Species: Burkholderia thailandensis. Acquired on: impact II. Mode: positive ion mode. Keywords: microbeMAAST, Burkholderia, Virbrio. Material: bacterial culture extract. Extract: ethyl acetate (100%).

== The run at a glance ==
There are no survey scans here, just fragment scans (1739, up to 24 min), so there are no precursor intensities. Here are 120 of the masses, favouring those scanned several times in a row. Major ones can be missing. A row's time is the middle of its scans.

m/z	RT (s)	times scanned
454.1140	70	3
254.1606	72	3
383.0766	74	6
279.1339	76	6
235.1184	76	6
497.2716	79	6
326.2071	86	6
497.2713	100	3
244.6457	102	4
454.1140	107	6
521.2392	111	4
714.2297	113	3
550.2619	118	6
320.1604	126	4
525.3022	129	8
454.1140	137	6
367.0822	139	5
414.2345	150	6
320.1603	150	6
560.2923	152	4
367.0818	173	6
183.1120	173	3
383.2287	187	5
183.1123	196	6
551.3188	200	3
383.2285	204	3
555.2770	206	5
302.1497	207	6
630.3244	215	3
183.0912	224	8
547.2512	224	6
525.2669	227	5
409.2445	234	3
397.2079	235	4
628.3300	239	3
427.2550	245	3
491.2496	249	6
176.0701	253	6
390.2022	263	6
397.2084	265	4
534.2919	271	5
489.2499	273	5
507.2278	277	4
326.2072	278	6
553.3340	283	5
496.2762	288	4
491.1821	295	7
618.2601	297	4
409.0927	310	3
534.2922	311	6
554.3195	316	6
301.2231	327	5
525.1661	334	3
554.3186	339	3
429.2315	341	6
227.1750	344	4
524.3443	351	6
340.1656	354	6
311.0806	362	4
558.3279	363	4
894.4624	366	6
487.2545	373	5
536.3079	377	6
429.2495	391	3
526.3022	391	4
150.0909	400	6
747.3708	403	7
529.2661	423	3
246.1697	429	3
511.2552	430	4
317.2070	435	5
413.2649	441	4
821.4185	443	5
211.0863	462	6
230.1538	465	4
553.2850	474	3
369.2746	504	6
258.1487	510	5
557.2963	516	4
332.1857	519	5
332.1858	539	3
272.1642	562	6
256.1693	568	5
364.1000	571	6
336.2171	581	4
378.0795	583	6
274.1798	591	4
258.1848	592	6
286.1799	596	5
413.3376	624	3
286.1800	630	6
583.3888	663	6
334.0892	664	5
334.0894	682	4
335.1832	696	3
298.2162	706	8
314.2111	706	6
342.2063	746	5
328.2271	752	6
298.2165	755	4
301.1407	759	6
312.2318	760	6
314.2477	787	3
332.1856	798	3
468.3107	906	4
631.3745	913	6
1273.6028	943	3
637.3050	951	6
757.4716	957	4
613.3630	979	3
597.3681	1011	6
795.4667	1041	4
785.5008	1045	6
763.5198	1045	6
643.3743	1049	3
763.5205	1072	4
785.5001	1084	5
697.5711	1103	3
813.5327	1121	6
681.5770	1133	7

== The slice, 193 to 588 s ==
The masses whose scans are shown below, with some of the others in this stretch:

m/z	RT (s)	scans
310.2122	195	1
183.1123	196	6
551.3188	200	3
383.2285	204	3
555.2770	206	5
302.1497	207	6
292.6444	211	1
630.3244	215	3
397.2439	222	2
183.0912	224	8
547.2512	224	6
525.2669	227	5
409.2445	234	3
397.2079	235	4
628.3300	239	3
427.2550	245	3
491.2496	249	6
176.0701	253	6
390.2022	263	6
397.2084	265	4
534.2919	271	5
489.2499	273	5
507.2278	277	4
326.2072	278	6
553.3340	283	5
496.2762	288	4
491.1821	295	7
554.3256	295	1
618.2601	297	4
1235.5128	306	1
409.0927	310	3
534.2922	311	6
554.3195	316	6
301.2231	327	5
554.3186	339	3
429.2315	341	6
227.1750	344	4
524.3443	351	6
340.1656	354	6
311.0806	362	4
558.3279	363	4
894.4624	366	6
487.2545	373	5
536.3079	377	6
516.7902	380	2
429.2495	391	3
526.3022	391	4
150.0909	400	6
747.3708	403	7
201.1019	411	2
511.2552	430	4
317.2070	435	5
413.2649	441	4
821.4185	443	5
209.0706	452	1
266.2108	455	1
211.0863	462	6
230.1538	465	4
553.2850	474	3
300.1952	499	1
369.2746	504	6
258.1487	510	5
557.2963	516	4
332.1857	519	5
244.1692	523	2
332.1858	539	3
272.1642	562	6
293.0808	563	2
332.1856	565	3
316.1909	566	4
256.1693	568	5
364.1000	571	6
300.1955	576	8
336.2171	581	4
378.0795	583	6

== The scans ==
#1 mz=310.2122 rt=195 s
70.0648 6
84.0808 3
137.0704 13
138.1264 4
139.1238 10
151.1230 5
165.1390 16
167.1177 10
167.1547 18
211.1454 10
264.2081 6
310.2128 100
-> By mass alone: 167.1177 C9H15N2O+, 151.1230 C9H15N2+, 137.0704 C7H9N2O+, 84.0808 C5H10N+, 70.0648 C4H8N+.

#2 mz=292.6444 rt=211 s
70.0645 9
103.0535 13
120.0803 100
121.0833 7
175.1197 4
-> By mass alone: 70.0645 C4H8N+.

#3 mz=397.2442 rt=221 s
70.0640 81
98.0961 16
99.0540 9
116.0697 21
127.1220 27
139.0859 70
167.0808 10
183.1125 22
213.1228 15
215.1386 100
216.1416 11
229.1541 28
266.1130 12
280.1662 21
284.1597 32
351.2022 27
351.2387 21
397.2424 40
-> C19H33N4O5+; most likely C19H32N4O5 as [M+H]+. No structure assigned. Confidence 0.81.
Peak assignments: 397.2424 = precursor; 351.2387 = C18H31N4O3+ (loss of CH2O2); 351.2022 = C17H27N4O4+ (loss of C2H6O); 284.1597 = C13H22N3O4+; 266.1130 = C12H16N3O4+; 229.1541 = C11H21N2O3+; 215.1386 = C10H19N2O3+; 213.1228 = C10H17N2O3+; 183.1125 = C9H15N2O2+; 167.0808 = C8H11N2O2+; 139.0859 = C7H11N2O+; 127.1220 = C7H15N2+; 116.0697 = C5H10NO2+; 99.0540 = C4H7N2O+; 98.0961 = C6H12N+; 70.0640 = C4H8N+

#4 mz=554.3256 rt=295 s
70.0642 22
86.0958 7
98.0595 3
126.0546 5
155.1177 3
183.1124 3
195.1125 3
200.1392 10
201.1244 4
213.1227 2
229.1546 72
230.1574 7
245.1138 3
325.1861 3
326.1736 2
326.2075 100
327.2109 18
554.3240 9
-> By mass alone: 126.0546 C6H8NO2+, 86.0958 C5H12N+, 70.0642 C4H8N+.

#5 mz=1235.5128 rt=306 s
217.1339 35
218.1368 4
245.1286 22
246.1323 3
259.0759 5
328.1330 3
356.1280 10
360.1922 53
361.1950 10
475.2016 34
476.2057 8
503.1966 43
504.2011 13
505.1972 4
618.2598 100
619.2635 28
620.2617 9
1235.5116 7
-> C58H79N10O16S2+; most likely C29H39N5O8S as [2M+H]+. No structure assigned. Confidence 0.87. Class: Polypeptides. This ion alone may not settle the call.

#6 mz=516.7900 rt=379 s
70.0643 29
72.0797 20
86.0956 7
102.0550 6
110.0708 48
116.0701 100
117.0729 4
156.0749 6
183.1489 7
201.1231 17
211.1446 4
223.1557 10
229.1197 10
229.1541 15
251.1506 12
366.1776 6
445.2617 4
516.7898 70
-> By mass alone: 116.0701 C5H10NO2+, 110.0708 C5H8N3+, 102.0550 C4H8NO2+, 86.0956 C5H12N+, 70.0643 C4H8N+.

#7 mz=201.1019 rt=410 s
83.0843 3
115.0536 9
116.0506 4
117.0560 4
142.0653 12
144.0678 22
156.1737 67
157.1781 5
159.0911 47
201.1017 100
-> C12H13N2O+; most likely C12H12N2O as [M+H]+. No structure assigned. Confidence 0.94.
Possible structures for C12H12N2O [M+H]+ (probability): N-(6-methylquinolin-8-yl)acetamide, CC(=O)Nc1cc(C)cc2cccnc12: 0.45; not listed: 0.55
Peak assignments: 201.1017 = precursor; 159.0911 = C10H11N2+ (loss of C2H2O); 144.0678 = C9H8N2+•; 142.0653 = C10H8N+ (loss of C2H5NO); 115.0536 = C9H7+ (loss of C3H6N2O)

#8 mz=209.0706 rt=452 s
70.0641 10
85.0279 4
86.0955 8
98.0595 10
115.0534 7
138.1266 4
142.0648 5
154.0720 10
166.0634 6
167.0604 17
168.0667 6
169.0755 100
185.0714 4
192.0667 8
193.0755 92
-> The ion is C13H9N2O+. Confidence 1.00.
Peak assignments: 167.0604 = C11H7N2+ (loss of C2H2O); 142.0648 = C10H8N+ (loss of C3HNO); 115.0534 = C9H7+ (loss of C4H2N2O)

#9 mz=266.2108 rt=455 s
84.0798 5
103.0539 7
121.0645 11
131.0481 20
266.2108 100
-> Best ion formula, uncertain: C16H28NO2+. A better scan would help confirm this. Confidence 0.72.
Peak assignments: 266.2108 = precursor; 131.0481 = C9H7O+; 121.0645 = C8H9O+; 103.0539 = C8H7+; 84.0798 = C5H10N+

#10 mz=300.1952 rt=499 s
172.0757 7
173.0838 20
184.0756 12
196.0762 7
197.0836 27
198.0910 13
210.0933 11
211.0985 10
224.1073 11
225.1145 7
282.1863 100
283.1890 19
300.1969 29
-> C19H26NO2+; most likely C19H25NO2 as [M+H]+. No structure assigned.

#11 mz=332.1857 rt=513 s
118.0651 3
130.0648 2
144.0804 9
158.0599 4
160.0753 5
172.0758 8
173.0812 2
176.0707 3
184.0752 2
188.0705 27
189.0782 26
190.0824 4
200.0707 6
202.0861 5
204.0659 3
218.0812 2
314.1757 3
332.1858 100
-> The ion is C19H26NO4+. Confidence 1.00.
Peak assignments: 332.1858 = precursor; 218.0812 = C12H12NO3+; 202.0861 = C12H12NO2+; 200.0707 = C12H10NO2+; 189.0782 = C11H11NO2+•; 188.0705 = C11H10NO2+; 184.0752 = C12H10NO+; 176.0707 = C10H10NO2+; 172.0758 = C11H10NO+; 160.0753 = C10H10NO+; 158.0599 = C10H8NO+; 144.0804 = C10H10N+; 130.0648 = C9H8N+; 118.0651 = C8H8N+

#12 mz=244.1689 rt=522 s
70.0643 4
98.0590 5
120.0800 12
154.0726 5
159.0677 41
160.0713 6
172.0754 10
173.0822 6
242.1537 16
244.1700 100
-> [M+H]+ of C16H21NO, probably HHQ, CCCCCCCc1cc(=O)c2ccccc2[nH]1. Confidence 0.83. Class: Quinolines and derivatives.
Possible structures for C16H21NO [M+H]+ (probability): HHQ, CCCCCCCc1cc(=O)c2ccccc2[nH]1: 0.83; 2-(5-methylhexyl)-1H-quinolin-4-one, CC(C)CCCCc1cc(=O)c2ccccc2[nH]1: 0.05; not listed: 0.12
Peak assignments: 244.1700 = precursor; 173.0822 = C11H11NO+•; 172.0754 = C11H10NO+ (loss of C5H12); 159.0677 = C10H9NO+•; 120.0800 = C8H10N+; 98.0590 = C5H8NO+; 70.0643 = C4H8N+

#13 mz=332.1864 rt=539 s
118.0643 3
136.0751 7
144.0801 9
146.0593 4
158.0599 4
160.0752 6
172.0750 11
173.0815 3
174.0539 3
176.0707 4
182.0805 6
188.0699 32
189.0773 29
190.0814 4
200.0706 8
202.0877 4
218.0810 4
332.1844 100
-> The ion is C19H26NO4+. Confidence 0.99.
Peak assignments: 332.1844 = precursor; 218.0810 = C12H12NO3+; 200.0706 = C12H10NO2+; 189.0773 = C11H11NO2+•; 188.0699 = C11H10NO2+; 182.0805 = C9H12NO3+; 176.0707 = C10H10NO2+; 174.0539 = C10H8NO2+; 172.0750 = C11H10NO+; 160.0752 = C10H10NO+; 158.0599 = C10H8NO+; 146.0593 = C9H8NO+; 144.0801 = C10H10N+; 136.0751 = C8H10NO+; 118.0643 = C8H8N+

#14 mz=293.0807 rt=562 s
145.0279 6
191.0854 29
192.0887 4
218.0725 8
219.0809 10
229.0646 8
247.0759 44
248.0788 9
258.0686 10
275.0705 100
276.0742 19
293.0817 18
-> C18H13O4+; most likely C18H12O4 as [M+H]+. No structure assigned. Confidence 0.99.
Possible structures for C18H12O4 [M+H]+ (probability): Polyporic acid, O=C1C(O)=C(c2ccccc2)C(=O)C(O)=C1c1ccccc1: 0.24; triphenylene-1,2,3,4-tetrol, Oc1c(O)c(O)c2c3ccccc3c3ccccc3c2c1O: 0.06; O=C1OC(O)c2cccc3ccc(-c4ccc(O)cc4)c1c23: 0.04; not listed: 0.66
Peak assignments: 293.0817 = precursor; 275.0705 = C18H11O3+ (loss of H2O); 229.0646 = C17H9O+ (loss of CH2O2 + H2O); 191.0854 = C15H11+; 145.0279 = C9H5O2+

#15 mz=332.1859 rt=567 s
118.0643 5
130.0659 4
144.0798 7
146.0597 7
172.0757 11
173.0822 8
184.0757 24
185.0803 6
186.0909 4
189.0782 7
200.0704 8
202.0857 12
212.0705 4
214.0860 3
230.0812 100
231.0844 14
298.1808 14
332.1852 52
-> The ion is C19H26NO4+. Confidence 0.99. Class: Quinolines and derivatives.
Peak assignments: 332.1852 = precursor; 230.0812 = C13H12NO3+; 202.0857 = C12H12NO2+; 200.0704 = C12H10NO2+; 186.0909 = C12H12NO+; 184.0757 = C12H10NO+; 172.0757 = C11H10NO+; 146.0597 = C9H8NO+; 144.0798 = C10H10N+; 118.0643 = C8H8N+

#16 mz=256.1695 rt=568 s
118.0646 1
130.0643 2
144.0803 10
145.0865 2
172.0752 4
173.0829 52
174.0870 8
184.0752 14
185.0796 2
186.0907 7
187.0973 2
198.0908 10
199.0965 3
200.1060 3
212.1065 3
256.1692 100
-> The ion is C17H22NO+. Confidence 1.00. Class: Quinolines and derivatives.
Peak assignments: 256.1692 = precursor; 212.1065 = C14H14NO+ (loss of C3H8); 200.1060 = C13H14NO+ (loss of C4H8); 198.0908 = C13H12NO+ (loss of C4H10); 186.0907 = C12H12NO+ (loss of C5H10); 184.0752 = C12H10NO+ (loss of C5H12); 173.0829 = C11H11NO+•; 172.0752 = C11H10NO+ (loss of C6H12); 144.0803 = C10H10N+

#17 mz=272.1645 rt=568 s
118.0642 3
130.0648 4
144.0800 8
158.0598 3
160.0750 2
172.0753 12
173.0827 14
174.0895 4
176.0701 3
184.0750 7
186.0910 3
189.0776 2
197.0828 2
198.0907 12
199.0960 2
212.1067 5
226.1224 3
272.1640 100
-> C17H21NO2, seen as [M+H]+. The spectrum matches HMHQ-N-oxide:db, CCCCC=CCc1c(C)c(O)c2ccccc2[n+]1[O-] (MSI level 2).
Peak assignments: 272.1640 = precursor; 226.1224 = C15H16NO+ (loss of C2H6O); 212.1067 = C14H14NO+ (loss of C3H8O); 198.0907 = C13H12NO+ (loss of C4H10O); 197.0828 = C13H11NO+•; 189.0776 = C11H11NO2+•; 186.0910 = C12H12NO+ (loss of C5H10O); 184.0750 = C12H10NO+ (loss of C5H12O); 176.0701 = C10H10NO2+ (loss of C7H12); 173.0827 = C11H11NO+•; 172.0753 = C11H10NO+; 160.0750 = C10H10NO+; 158.0598 = C10H8NO+; 144.0800 = C10H10N+; 130.0648 = C9H8N+; 118.0642 = C8H8N+

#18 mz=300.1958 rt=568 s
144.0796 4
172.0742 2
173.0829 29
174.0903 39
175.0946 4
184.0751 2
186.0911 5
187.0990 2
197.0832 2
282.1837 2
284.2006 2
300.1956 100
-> C19H26NO2+; most likely C19H25NO2 as [M+H]+. No structure assigned. Confidence 0.98. Class: Quinolines and derivatives.
Possible structures for C19H25NO2 [M+H]+ (probability): CCCCCCC=CCc1c(C)c(O)c2ccccc2[n+]1[O-]: 0.15; 2-[(E)-1-hydroxynon-2-enyl]-3-methyl-1H-quinolin-4-one, CCCCCCC=CC(O)c1[nH]c2ccccc2c(=O)c1C: 0.06; CCCCCCC1OC1Cc1[nH]c2ccccc2c(=O)c1C (in silico): 0.03; CCCCCCCC(=O)Cc1[nH]c2ccccc2c(=O)c1C (in silico): 0.03; not listed: 0.73
Peak assignments: 300.1956 = precursor; 282.1837 = C19H24NO+ (loss of H2O); 186.0911 = C12H12NO+; 174.0903 = C11H12NO+; 173.0829 = C11H11NO+•; 172.0742 = C11H10NO+; 144.0796 = C10H10N+

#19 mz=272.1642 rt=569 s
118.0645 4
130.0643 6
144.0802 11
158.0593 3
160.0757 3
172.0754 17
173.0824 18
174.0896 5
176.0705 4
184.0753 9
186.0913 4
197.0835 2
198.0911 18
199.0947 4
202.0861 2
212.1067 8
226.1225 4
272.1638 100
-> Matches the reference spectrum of HMHQ-N-oxide:db. Formula C17H21NO2, ion [M+H]+, structure c12ccccc1[n+]([O-])c(CC=CCCCC)c(C)c2O.
Peak assignments: 272.1638 = precursor; 226.1225 = C15H16NO+ (loss of C2H6O); 212.1067 = C14H14NO+ (loss of C3H8O); 202.0861 = C12H12NO2+ (loss of C5H10); 198.0911 = C13H12NO+ (loss of C4H10O); 197.0835 = C13H11NO+•; 186.0913 = C12H12NO+ (loss of C5H10O); 184.0753 = C12H10NO+ (loss of C5H12O); 176.0705 = C10H10NO2+ (loss of C7H12); 173.0824 = C11H11NO+•; 172.0754 = C11H10NO+; 160.0757 = C10H10NO+; 158.0593 = C10H8NO+; 144.0802 = C10H10N+; 130.0643 = C9H8N+; 118.0645 = C8H8N+

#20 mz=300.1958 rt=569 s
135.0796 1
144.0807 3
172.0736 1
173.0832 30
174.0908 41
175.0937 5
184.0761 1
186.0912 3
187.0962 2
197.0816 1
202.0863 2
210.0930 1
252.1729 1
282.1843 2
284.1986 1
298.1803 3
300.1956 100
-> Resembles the [M+H]+ spectrum of HMHQ (CCCCCCCc1[nH]c2ccccc2c(=O)c1C, m/z 258.1852); the precursor differs by +C2H2O. Likely C19H25NO2, observed as [M+H]+. Treat the relationship as a lead only.
Peak assignments: 300.1956 = precursor; 202.0863 = C12H12NO2+ (loss of C7H14); 186.0912 = C12H12NO+; 174.0908 = C11H12NO+; 173.0832 = C11H11NO+•; 144.0807 = C10H10N+

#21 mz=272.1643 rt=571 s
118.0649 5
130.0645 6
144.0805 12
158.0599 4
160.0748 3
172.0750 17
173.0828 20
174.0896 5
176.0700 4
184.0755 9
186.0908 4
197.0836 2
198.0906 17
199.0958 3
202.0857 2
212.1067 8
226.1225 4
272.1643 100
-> [M+H]+ of HMHQ-N-oxide:db (C17H21NO2); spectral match. CCCCC=CCc1c(C)c(O)c2ccccc2[n+]1[O-].
Peak assignments: 272.1643 = precursor; 226.1225 = C15H16NO+ (loss of C2H6O); 212.1067 = C14H14NO+ (loss of C3H8O); 202.0857 = C12H12NO2+ (loss of C5H10); 198.0906 = C13H12NO+ (loss of C4H10O); 197.0836 = C13H11NO+•; 186.0908 = C12H12NO+ (loss of C5H10O); 184.0755 = C12H10NO+ (loss of C5H12O); 176.0700 = C10H10NO2+ (loss of C7H12); 173.0828 = C11H11NO+•; 172.0750 = C11H10NO+; 160.0748 = C10H10NO+; 158.0599 = C10H8NO+; 144.0805 = C10H10N+; 130.0645 = C9H8N+; 118.0649 = C8H8N+

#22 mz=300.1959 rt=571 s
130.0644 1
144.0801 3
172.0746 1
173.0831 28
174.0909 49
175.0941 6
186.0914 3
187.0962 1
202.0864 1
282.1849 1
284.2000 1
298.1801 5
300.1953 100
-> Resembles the [M+H]+ spectrum of HMHQ (CCCCCCCc1[nH]c2ccccc2c(=O)c1C, m/z 258.1852); the precursor differs by +C2H2O. So [M+H]+ of C19H25NO2. The link is tentative.
Peak assignments: 300.1953 = precursor; 202.0864 = C12H12NO2+ (loss of C7H14); 186.0914 = C12H12NO+; 174.0909 = C11H12NO+; 173.0831 = C11H11NO+•; 172.0746 = C11H10NO+; 144.0801 = C10H10N+; 130.0644 = C9H8N+

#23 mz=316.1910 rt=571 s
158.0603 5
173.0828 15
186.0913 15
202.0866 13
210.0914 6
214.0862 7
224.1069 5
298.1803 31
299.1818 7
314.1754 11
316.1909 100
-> C19H26NO3+; most likely C19H25NO3 as [M+H]+. No structure assigned. Confidence 0.94. Class: Quinolines and derivatives.
Peak assignments: 316.1909 = precursor; 298.1803 = C19H24NO2+ (loss of H2O); 214.0862 = C13H12NO2+; 186.0913 = C12H12NO+; 173.0828 = C11H11NO+•; 158.0603 = C10H8NO+

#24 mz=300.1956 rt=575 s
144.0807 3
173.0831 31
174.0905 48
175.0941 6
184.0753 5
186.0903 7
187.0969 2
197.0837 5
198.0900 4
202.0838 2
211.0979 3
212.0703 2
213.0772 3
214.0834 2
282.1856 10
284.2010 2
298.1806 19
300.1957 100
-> C19H26NO2+; most likely C19H25NO2 as [M+H]+. No structure assigned. Confidence 0.99. Class: Quinolines and derivatives.
Possible structures for C19H25NO2 [M+H]+ (probability): CCCCCCC=CCc1c(C)c(O)c2ccccc2[n+]1[O-]: 0.15; 2-[(E)-1-hydroxynon-2-enyl]-3-methyl-1H-quinolin-4-one, CCCCCCC=CC(O)c1[nH]c2ccccc2c(=O)c1C: 0.06; CCCCCCC1OC1Cc1[nH]c2ccccc2c(=O)c1C (in silico): 0.03; CCCCCCCC(=O)Cc1[nH]c2ccccc2c(=O)c1C (in silico): 0.03; not listed: 0.73
Peak assignments: 300.1957 = precursor; 198.0900 = C13H12NO+; 186.0903 = C12H12NO+; 184.0753 = C12H10NO+; 174.0905 = C11H12NO+; 173.0831 = C11H11NO+•; 144.0807 = C10H10N+

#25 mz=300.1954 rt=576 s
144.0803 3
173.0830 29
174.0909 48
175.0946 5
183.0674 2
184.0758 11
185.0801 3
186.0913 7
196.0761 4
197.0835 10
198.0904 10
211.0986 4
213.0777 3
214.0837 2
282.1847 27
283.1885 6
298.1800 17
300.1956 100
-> C19H26NO2+; most likely C19H25NO2 as [M+H]+. No structure assigned. Confidence 0.97. Class: Quinolines and derivatives.
Possible structures for C19H25NO2 [M+H]+ (probability): CCCCCCC=CCc1c(C)c(O)c2ccccc2[n+]1[O-]: 0.15; 2-[(E)-1-hydroxynon-2-enyl]-3-methyl-1H-quinolin-4-one, CCCCCCC=CC(O)c1[nH]c2ccccc2c(=O)c1C: 0.06; CCCCCCC1OC1Cc1[nH]c2ccccc2c(=O)c1C (in silico): 0.03; CCCCCCCC(=O)Cc1[nH]c2ccccc2c(=O)c1C (in silico): 0.03; not listed: 0.73
Peak assignments: 300.1956 = precursor; 282.1847 = C19H24NO+ (loss of H2O); 198.0904 = C13H12NO+; 197.0835 = C13H11NO+•; 186.0913 = C12H12NO+; 184.0758 = C12H10NO+; 174.0909 = C11H12NO+; 173.0830 = C11H11NO+•; 144.0803 = C10H10N+

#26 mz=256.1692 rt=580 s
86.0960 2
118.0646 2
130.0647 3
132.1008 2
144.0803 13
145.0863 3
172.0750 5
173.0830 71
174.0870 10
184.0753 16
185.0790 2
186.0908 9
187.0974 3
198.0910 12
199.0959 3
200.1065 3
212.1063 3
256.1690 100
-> The ion is C17H22NO+. Confidence 1.00. Class: Quinolines and derivatives.
Peak assignments: 256.1690 = precursor; 212.1063 = C14H14NO+ (loss of C3H8); 200.1065 = C13H14NO+ (loss of C4H8); 198.0910 = C13H12NO+ (loss of C4H10); 186.0908 = C12H12NO+ (loss of C5H10); 184.0753 = C12H10NO+ (loss of C5H12); 173.0830 = C11H11NO+•; 172.0750 = C11H10NO+ (loss of C6H12); 144.0803 = C10H10N+

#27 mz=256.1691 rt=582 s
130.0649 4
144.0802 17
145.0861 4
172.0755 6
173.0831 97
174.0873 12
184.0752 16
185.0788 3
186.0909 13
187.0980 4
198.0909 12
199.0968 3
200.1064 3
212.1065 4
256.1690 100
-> The ion is C17H22NO+. Confidence 1.00. Class: Quinolines and derivatives.
Peak assignments: 256.1690 = precursor; 198.0909 = C13H12NO+ (loss of C4H10); 186.0909 = C12H12NO+ (loss of C5H10); 184.0752 = C12H10NO+ (loss of C5H12); 173.0831 = C11H11NO+•; 172.0755 = C11H10NO+ (loss of C6H12); 144.0802 = C10H10N+

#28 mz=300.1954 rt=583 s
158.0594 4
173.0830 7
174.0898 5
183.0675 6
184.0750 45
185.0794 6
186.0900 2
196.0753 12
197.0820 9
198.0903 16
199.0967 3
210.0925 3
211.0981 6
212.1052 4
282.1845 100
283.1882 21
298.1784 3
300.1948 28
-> Best formula C19H25NO2 as [M+H]+; not identified further.
Peak assignments: 300.1948 = precursor; 282.1845 = C19H24NO+ (loss of H2O); 198.0903 = C13H12NO+; 184.0750 = C12H10NO+; 174.0898 = C11H12NO+

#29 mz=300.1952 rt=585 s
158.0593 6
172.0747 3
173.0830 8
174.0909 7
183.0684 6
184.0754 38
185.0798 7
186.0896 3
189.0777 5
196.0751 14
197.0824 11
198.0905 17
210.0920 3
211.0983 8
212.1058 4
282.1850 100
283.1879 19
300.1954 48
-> Level 4: C19H25NO2 | [M+H]+.
Peak assignments: 300.1954 = precursor; 282.1850 = C19H24NO+ (loss of H2O); 198.0905 = C13H12NO+; 197.0824 = C13H11NO+•; 184.0754 = C12H10NO+; 174.0909 = C11H12NO+; 158.0593 = C10H8NO+

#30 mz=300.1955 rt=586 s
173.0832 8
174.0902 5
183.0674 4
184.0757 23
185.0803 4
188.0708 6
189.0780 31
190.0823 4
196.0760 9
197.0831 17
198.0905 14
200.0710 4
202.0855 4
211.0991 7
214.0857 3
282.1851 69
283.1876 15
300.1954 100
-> Best formula C19H25NO2 as [M+H]+; not identified further.
Peak assignments: 300.1954 = precursor; 282.1851 = C19H24NO+ (loss of H2O); 214.0857 = C13H12NO2+ (loss of C6H14); 211.0991 = C14H13NO+•; 202.0855 = C12H12NO2+ (loss of C7H14); 198.0905 = C13H12NO+; 197.0831 = C13H11NO+•; 189.0780 = C11H11NO2+•; 188.0708 = C11H10NO2+; 184.0757 = C12H10NO+; 174.0902 = C11H12NO+; 173.0832 = C11H11NO+•

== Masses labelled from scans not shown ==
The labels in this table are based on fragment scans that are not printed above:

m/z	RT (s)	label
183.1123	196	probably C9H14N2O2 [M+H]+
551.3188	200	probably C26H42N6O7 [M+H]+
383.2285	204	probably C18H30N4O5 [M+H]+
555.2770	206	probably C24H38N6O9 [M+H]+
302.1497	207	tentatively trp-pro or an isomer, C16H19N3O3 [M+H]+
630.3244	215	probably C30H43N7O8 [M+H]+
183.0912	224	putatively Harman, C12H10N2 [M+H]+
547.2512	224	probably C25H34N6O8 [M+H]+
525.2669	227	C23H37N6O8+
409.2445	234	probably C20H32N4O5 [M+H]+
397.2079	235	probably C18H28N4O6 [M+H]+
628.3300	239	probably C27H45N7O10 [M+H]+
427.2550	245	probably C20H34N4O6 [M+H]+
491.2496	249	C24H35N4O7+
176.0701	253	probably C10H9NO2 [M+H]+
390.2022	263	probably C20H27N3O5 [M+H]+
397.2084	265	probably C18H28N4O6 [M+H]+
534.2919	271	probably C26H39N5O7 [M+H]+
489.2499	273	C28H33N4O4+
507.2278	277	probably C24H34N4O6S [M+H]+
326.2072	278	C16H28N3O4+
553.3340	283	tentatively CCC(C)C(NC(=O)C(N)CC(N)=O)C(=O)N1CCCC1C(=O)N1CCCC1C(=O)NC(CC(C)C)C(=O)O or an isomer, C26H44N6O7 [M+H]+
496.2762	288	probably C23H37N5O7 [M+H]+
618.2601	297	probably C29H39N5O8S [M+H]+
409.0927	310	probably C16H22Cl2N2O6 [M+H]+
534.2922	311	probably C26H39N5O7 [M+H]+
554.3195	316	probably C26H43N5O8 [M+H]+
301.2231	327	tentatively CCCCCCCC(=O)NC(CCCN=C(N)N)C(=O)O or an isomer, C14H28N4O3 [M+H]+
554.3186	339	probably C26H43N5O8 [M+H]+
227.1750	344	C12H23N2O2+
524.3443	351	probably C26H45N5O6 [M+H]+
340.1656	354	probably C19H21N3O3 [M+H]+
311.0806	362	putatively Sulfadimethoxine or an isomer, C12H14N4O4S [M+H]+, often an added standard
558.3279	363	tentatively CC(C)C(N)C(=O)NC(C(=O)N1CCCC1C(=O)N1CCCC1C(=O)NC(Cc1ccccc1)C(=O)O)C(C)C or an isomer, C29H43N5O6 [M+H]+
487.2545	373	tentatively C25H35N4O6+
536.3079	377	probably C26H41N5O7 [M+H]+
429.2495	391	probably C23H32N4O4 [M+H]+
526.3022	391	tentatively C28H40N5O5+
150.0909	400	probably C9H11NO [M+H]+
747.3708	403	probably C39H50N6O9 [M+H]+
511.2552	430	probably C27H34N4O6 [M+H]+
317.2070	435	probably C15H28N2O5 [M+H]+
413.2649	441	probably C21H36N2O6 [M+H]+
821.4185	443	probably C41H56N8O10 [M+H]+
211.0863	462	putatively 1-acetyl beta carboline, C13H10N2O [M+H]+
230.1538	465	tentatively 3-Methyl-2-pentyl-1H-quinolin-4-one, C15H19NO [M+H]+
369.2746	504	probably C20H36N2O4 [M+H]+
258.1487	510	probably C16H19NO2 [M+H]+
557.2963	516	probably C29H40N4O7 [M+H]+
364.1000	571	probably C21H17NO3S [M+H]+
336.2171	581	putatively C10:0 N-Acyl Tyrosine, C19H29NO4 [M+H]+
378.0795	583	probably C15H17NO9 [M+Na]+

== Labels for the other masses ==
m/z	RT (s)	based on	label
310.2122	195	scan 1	no label
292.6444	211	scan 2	no label
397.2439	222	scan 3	probably C19H32N4O5 [M+H]+
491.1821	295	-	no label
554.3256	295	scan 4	no label
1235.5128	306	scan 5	probably C29H39N5O8S [2M+H]+
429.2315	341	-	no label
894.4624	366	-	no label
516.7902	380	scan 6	no label
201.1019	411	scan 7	probably C12H12N2O [M+H]+
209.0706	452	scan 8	C13H9N2O+
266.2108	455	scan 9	tentatively C16H28NO2+
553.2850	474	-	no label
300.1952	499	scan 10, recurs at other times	probably C19H25NO2 [M+H]+ (perhaps background, or a peak's tail)
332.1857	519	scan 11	C19H26NO4+
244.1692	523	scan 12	likely HHQ, C16H21NO [M+H]+
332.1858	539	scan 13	C19H26NO4+
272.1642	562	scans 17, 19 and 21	putatively HMHQ-N-oxide:db, C17H21NO2 [M+H]+
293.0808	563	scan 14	probably C18H12O4 [M+H]+
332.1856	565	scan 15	C19H26NO4+
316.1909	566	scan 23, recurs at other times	probably C19H25NO3 [M+H]+ (perhaps background, or a peak's tail)
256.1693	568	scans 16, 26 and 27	C17H22NO+
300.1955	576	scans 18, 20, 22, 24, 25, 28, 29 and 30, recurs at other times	probably C19H25NO2 [M+H]+ (perhaps background, or a peak's tail)